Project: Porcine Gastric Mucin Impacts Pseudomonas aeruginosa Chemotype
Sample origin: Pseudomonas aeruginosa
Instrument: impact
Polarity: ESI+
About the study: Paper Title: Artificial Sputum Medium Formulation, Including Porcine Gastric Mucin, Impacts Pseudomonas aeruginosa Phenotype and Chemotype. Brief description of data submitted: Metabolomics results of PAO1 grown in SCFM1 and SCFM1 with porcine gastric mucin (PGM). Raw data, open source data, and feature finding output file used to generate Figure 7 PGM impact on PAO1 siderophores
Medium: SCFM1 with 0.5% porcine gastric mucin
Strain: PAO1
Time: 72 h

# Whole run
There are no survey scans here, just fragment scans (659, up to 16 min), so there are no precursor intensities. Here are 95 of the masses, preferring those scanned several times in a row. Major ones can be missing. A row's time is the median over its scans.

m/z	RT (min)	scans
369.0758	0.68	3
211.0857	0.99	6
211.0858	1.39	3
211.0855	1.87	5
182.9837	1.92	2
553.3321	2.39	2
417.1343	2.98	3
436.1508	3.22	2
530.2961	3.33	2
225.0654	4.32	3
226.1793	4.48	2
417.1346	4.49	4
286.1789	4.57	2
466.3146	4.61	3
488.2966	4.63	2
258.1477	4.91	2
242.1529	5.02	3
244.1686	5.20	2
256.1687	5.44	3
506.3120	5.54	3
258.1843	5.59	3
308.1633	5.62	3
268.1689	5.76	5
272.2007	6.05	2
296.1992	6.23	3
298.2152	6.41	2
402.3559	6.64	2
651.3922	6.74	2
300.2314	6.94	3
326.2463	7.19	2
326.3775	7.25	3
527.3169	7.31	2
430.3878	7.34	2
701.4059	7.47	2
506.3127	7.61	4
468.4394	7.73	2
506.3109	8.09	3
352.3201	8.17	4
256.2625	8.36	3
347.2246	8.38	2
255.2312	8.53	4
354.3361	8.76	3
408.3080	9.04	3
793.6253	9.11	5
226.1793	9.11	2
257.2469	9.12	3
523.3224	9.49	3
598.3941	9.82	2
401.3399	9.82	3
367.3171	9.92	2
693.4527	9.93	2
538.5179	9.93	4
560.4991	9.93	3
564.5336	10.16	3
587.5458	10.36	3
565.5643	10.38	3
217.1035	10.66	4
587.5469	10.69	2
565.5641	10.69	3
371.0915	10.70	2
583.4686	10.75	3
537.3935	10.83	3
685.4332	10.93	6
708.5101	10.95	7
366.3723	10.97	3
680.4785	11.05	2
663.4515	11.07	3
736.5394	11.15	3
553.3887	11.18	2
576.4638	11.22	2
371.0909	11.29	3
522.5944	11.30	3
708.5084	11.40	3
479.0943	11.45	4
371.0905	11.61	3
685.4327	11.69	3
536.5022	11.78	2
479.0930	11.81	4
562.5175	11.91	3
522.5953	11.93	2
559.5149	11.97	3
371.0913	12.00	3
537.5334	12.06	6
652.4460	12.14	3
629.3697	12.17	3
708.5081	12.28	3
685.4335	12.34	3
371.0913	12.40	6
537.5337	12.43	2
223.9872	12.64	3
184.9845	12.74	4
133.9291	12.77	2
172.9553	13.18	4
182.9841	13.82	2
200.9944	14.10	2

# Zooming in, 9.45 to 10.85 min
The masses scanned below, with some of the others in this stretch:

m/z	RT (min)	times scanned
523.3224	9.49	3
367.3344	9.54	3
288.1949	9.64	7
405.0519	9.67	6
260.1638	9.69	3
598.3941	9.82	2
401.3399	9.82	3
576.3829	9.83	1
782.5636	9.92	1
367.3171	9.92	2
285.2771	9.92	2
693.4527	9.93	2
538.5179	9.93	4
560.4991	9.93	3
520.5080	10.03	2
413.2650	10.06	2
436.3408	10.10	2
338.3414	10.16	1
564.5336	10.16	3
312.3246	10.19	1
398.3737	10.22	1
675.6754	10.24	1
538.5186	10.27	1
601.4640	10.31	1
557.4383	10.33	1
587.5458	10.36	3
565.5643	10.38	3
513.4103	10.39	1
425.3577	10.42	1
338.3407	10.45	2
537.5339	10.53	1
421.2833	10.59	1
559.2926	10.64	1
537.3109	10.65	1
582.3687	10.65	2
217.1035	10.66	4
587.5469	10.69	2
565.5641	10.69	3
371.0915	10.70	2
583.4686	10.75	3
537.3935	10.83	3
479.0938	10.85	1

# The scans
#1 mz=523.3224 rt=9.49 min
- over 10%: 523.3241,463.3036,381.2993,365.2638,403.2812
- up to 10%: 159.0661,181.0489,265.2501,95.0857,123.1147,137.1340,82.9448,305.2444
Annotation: Likely formula C27H48O8 ([M+Na]+, ion C27H48NaO8+). Confidence 0.98.
Assigned peaks: 523.3241 = precursor | 381.2993 = C23H41O4+ | 365.2638 = C20H38NaO4+ | 265.2501 = C16H34NaO+ | 181.0489 = C9H9O4+ | 95.0857 = C7H11+

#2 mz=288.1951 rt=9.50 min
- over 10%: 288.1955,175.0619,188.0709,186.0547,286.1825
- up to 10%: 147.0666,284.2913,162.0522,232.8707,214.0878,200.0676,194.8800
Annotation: Ion formula C18H26NO2+; adduct and structure open. Confidence 1.00. Likely class: Quinolines and derivatives.
Assigned peaks: 288.1955 = precursor | 188.0709 = C11H10NO2+ | 175.0619 = C10H9NO2+•

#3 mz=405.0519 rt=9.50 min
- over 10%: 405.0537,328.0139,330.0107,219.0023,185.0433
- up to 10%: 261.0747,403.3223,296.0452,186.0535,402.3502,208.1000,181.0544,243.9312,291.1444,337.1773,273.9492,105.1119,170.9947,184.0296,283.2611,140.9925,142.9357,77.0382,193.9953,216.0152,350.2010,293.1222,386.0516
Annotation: Likely formula C24H18ClS2 ([M]+, ion C24H18ClS2+). Confidence 0.84.
Assigned peaks: 405.0537 = precursor | 328.0139 = C18H13ClS2+• | 219.0023 = C12H8ClS+ | 77.0382 = C6H5+
Possible structures for C24H18ClS2 [M]+ (probability): Clc1ccc(Sc2ccc([S+](c3ccccc3)c3ccccc3)cc2)cc1 (in silico): 0.18 | (4-chlorophenyl)-phenyl-(4-phenylsulfanylphenyl)sulfanium, Clc1ccc([S+](c2ccccc2)c2ccc(Sc3ccccc3)cc2)cc1: 0.08 | something else: 0.74

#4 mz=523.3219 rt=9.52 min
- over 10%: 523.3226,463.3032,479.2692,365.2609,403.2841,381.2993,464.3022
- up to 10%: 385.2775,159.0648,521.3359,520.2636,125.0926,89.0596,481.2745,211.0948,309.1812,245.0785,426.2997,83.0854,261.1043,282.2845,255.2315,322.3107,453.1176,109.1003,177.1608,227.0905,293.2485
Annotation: Likely formula C27H48O8 ([M+Na]+, ion C27H48NaO8+). Confidence 0.76.
Assigned peaks: 523.3226 = precursor | 403.2841 = C25H39O4+ | 381.2993 = C23H41O4+ | 255.2315 = C16H31O2+ | 227.0905 = C11H15O5+ | 211.0948 = C11H15O4+ | 159.0648 = C7H11O4+ | 125.0926 = C6H14NaO+ | 109.1003 = C8H13+ | 83.0854 = C6H11+
Possible structures for C27H48O8 [M+Na]+ (probability): 2,3-diacetyloxypropyl 12-acetyloxyoctadecanoate, CCCCCCC(CCCCCCCCCCC(=O)OCC(COC(C)=O)OC(C)=O)OC(C)=O: 0.39 | CCCCCCCC(CCCCCCCCCC(=O)OCC(COC(C)=O)OC(C)=O)OC(C)=O: 0.05 | something else: 0.56

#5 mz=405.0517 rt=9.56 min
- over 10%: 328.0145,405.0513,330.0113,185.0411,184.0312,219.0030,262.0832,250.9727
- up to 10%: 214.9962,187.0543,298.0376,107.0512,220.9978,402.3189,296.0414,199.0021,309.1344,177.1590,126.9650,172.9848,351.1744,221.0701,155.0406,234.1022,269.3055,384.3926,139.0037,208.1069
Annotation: Likely formula C24H18ClS2 ([M]+, ion C24H18ClS2+). Confidence 0.84.
Assigned peaks: 405.0513 = precursor | 328.0145 = C18H13ClS2+• | 219.0030 = C12H8ClS+ | 185.0411 = C12H9S+
Possible structures for C24H18ClS2 [M]+ (probability): Clc1ccc(Sc2ccc([S+](c3ccccc3)c3ccccc3)cc2)cc1 (in silico): 0.18 | (4-chlorophenyl)-phenyl-(4-phenylsulfanylphenyl)sulfanium, Clc1ccc([S+](c2ccccc2)c2ccc(Sc3ccccc3)cc2)cc1: 0.08 | something else: 0.74

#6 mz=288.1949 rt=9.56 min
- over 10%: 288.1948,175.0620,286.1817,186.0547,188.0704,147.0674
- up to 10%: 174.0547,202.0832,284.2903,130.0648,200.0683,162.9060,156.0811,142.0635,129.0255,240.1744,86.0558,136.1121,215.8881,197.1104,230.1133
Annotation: Ion formula C18H26NO2+; adduct and structure open. Confidence 1.00. Likely class: Quinolines and derivatives.
Assigned peaks: 288.1948 = precursor | 240.1744 = C17H22N+ loss of CH4O2 | 188.0704 = C11H10NO2+ | 175.0620 = C10H9NO2+• | 174.0547 = C10H8NO2+ | 156.0811 = C11H10N+ | 147.0674 = C9H9NO+• | 130.0648 = C9H8N+

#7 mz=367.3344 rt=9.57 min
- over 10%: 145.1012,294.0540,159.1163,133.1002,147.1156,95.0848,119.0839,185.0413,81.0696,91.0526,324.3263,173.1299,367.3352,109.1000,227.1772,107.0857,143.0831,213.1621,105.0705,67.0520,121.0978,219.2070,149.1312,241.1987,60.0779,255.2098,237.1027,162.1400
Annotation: Ion formula C27H43+; adduct and structure open. Confidence 0.98.
Assigned peaks: 367.3352 = precursor | 255.2098 = C19H27+ | 213.1621 = C16H21+ | 162.1400 = C12H18+• | 159.1163 = C12H15+ | 149.1312 = C11H17+ | 147.1156 = C11H15+ | 145.1012 = C11H13+ | 133.1002 = C10H13+ | 109.1000 = C8H13+ | 107.0857 = C8H11+ | 105.0705 = C8H9+ | 95.0848 = C7H11+ | 81.0696 = C6H9+

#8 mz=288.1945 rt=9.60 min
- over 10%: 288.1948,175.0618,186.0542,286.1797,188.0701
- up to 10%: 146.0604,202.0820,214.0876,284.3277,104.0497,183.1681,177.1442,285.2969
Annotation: Ion formula C18H26NO2+; adduct and structure open. Confidence 1.00. Likely class: Quinolines and derivatives.
Assigned peaks: 288.1948 = precursor | 188.0701 = C11H10NO2+ | 175.0618 = C10H9NO2+• | 146.0604 = C9H8NO+

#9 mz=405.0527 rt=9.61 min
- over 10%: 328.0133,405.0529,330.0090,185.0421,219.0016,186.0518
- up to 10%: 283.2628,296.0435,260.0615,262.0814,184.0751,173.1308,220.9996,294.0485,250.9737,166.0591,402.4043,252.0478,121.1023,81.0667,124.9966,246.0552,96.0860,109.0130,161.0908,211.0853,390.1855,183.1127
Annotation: Likely formula C24H18ClS2 ([M]+, ion C24H18ClS2+). Confidence 0.84.
Assigned peaks: 405.0529 = precursor | 328.0133 = C18H13ClS2+• | 250.9737 = C12H8ClS2+ | 219.0016 = C12H8ClS+ | 185.0421 = C12H9S+
Possible structures for C24H18ClS2 [M]+ (probability): Clc1ccc(Sc2ccc([S+](c3ccccc3)c3ccccc3)cc2)cc1 (in silico): 0.18 | (4-chlorophenyl)-phenyl-(4-phenylsulfanylphenyl)sulfanium, Clc1ccc([S+](c2ccccc2)c2ccc(Sc3ccccc3)cc2)cc1: 0.08 | something else: 0.74

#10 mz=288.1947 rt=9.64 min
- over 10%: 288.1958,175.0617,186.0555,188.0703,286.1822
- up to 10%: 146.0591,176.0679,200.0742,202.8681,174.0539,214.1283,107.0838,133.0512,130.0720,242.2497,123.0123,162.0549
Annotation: Ion formula C18H26NO2+; adduct and structure open. This scan alone may not settle the call. Confidence 0.98.
Assigned peaks: 288.1958 = precursor | 188.0703 = C11H10NO2+ | 175.0617 = C10H9NO2+• | 174.0539 = C10H8NO2+ | 146.0591 = C9H8NO+

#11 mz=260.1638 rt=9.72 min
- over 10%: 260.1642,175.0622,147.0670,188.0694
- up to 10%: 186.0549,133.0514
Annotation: Level 2: 2-heptyl-3-hydroxy-4(1H)-Quinolone | C16H21NO2 | [M+H]+ | CCCCCCCc1[nH]c2ccccc2c(=O)c1O.
Assigned peaks: 260.1642 = precursor | 188.0694 = C11H10NO2+ from *CCc1[nH]c2ccccc2c(=O)c1O | 175.0622 = C10H9NO2+• | 147.0670 = C9H9NO+•

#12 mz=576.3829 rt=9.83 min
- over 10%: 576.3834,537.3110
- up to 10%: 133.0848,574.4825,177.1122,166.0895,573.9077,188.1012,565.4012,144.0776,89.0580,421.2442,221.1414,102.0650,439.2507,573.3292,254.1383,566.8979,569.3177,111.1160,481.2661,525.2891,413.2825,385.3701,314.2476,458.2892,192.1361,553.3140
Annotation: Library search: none. Formula: undetermined. Fragments with one fitting formula: 111.1160 C8H15+, 102.0650 C3H8N3O+.

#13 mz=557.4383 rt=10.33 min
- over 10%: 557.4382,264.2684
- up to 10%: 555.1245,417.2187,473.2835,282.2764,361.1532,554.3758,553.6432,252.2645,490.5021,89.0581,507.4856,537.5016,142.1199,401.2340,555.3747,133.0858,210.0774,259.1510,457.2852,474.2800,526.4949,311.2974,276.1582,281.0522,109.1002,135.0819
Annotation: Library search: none. Formula: undetermined. Fragments with one fitting formula: 133.0858 C6H13O3+, 109.1002 C8H13+.

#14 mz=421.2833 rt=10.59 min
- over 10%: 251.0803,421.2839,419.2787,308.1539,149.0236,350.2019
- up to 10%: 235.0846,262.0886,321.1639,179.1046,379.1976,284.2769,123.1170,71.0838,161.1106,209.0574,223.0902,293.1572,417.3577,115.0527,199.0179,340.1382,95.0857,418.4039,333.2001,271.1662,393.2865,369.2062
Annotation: Likely formula C27H36N2O2 ([M+H]+, ion C27H37N2O2+). Confidence 0.74. Likely class: Anthracenes.
Assigned peaks: 251.0803 = C15H11N2O2+ | 235.0846 = C15H11N2O+ | 123.1170 = C9H15+ | 95.0857 = C7H11+
Possible structures for C27H36N2O2 [M+H]+ (probability): 1-(2-ethylhexylamino)-4-(pentylamino)anthracene-9,10-dione, CCCCCNc1ccc(NCC(CC)CCCC)c2c1C(=O)c1ccccc1C2=O: 0.39 | CCCCC(CC)CNc1ccc(NCCC(C)C)c2c1C(=O)c1ccccc1C2=O: 0.28 | something else: 0.33

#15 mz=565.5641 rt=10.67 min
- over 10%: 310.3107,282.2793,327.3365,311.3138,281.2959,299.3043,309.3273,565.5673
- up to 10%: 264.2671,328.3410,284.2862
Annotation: Likely N-[2-(hexadecanoylamino)ethyl]octadecanamide, CCCCCCCCCCCCCCCCCC(=O)NCCNC(=O)CCCCCCCCCCCCCCC or a close isomer (C36H72N2O2, [M+H]+). Confidence 0.73. Likely class: Fatty Acyls.
Assigned peaks: 565.5673 = precursor | 327.3365 = C20H43N2O+ | 310.3107 = C20H40NO+ | 309.3273 = C20H41N2+ | 299.3043 = C18H39N2O+ | 282.2793 = C18H36NO+ | 281.2959 = C18H37N2+ | 264.2671 = C18H34N+

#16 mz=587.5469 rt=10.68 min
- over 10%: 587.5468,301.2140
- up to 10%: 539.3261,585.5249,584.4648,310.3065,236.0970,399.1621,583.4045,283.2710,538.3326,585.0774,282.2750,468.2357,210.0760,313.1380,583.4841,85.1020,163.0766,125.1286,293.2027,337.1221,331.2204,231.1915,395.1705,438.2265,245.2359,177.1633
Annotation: Elutes with scan 15, and together they fit one molecule, C36H72N2O2, as [M+H]+ there and [M+Na]+ here. The ion is then C36H72N2NaO2+.

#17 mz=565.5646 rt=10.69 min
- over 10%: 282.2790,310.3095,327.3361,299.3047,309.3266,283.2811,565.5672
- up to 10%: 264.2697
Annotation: Likely N-[2-(hexadecanoylamino)ethyl]octadecanamide, CCCCCCCCCCCCCCCCCC(=O)NCCNC(=O)CCCCCCCCCCCCCCC or a close isomer (C36H72N2O2, [M+H]+). Confidence 0.72.
Assigned peaks: 565.5672 = precursor | 327.3361 = C20H43N2O+ | 310.3095 = C20H40NO+ | 309.3266 = C20H41N2+ | 299.3047 = C18H39N2O+ | 282.2790 = C18H36NO+

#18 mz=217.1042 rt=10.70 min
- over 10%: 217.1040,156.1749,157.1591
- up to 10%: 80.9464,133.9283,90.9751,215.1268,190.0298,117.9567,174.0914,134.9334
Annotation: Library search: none. Formula: undetermined.

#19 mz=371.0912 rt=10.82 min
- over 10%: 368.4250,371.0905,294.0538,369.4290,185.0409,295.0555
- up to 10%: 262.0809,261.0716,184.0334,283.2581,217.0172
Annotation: Best ion formula, uncertain: C24H19S2+. Some main peaks are unassigned, so the spectrum may be mixed.

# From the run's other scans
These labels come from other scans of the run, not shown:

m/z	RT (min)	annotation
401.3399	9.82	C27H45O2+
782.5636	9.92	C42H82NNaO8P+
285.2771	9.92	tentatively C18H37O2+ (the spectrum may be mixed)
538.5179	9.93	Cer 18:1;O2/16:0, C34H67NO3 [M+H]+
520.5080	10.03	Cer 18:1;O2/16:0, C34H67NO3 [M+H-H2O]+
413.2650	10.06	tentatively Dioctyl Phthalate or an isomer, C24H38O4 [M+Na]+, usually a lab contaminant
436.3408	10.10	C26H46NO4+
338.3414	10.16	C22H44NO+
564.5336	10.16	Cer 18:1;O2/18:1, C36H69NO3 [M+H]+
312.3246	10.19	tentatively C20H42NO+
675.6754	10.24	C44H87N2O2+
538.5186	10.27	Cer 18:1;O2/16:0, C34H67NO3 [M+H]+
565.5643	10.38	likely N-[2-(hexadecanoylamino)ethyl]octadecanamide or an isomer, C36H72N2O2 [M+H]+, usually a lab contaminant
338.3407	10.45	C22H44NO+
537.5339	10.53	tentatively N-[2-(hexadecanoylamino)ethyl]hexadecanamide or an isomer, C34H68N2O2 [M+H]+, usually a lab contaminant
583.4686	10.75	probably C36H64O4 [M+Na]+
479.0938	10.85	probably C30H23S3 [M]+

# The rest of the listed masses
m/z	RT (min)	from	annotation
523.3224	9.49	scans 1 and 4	probably C27H48O8 [M+Na]+
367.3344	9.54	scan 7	C27H43+
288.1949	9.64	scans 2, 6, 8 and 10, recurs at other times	C18H26NO2+ (perhaps background, or a peak's tail)
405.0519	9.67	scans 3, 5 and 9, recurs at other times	probably C24H18ClS2 [M]+ (perhaps background, or a peak's tail)
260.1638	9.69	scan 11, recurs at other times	putatively 2-heptyl-3-hydroxy-4(1H)-Quinolone, C16H21NO2 [M+H]+ (perhaps background, or a peak's tail)
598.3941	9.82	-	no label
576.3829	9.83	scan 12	no label
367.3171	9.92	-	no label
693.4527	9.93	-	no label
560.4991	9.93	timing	probably [M+Na]+ of the molecule that gives 538.5179 (Cer 18:1;O2/16:0)
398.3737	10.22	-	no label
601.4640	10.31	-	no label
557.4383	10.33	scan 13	no label
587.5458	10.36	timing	probably [M+Na]+ of the molecule that gives 565.5643 (likely N-[2-(hexadecanoylamino)ethyl]octadecanamide or an isomer), usually a lab contaminant
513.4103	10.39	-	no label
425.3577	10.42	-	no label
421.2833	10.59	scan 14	probably C27H36N2O2 [M+H]+
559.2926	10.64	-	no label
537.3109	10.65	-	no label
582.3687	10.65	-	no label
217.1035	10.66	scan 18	no label
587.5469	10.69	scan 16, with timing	probably [M+Na]+ of the molecule that gives 565.5641 (likely N-[2-(hexadecanoylamino)ethyl]octadecanamide or an isomer), usually a lab contaminant
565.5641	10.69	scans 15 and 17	likely N-[2-(hexadecanoylamino)ethyl]octadecanamide or an isomer, C36H72N2O2 [M+H]+, usually a lab contaminant
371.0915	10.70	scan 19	tentatively C24H19S2+ (the spectrum may be mixed)
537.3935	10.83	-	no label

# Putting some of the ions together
- At 9.93 min, 2 masses probably come from one molecule, Cer 18:1;O2/16:0 (C34H67NO3): 538.5179 [M+H]+ and 560.4991 [M+Na]+.
- At 10.38 min, 2 masses probably come from one molecule, likely N-[2-(hexadecanoylamino)ethyl]octadecanamide or an isomer (C36H72N2O2), usually a lab contaminant: 565.5643 [M+H]+ and 587.5458 [M+Na]+.
- At 10.69 min, 2 masses probably come from one molecule, likely N-[2-(hexadecanoylamino)ethyl]octadecanamide or an isomer (C36H72N2O2), usually a lab contaminant: 565.5641 [M+H]+ and 587.5469 [M+Na]+.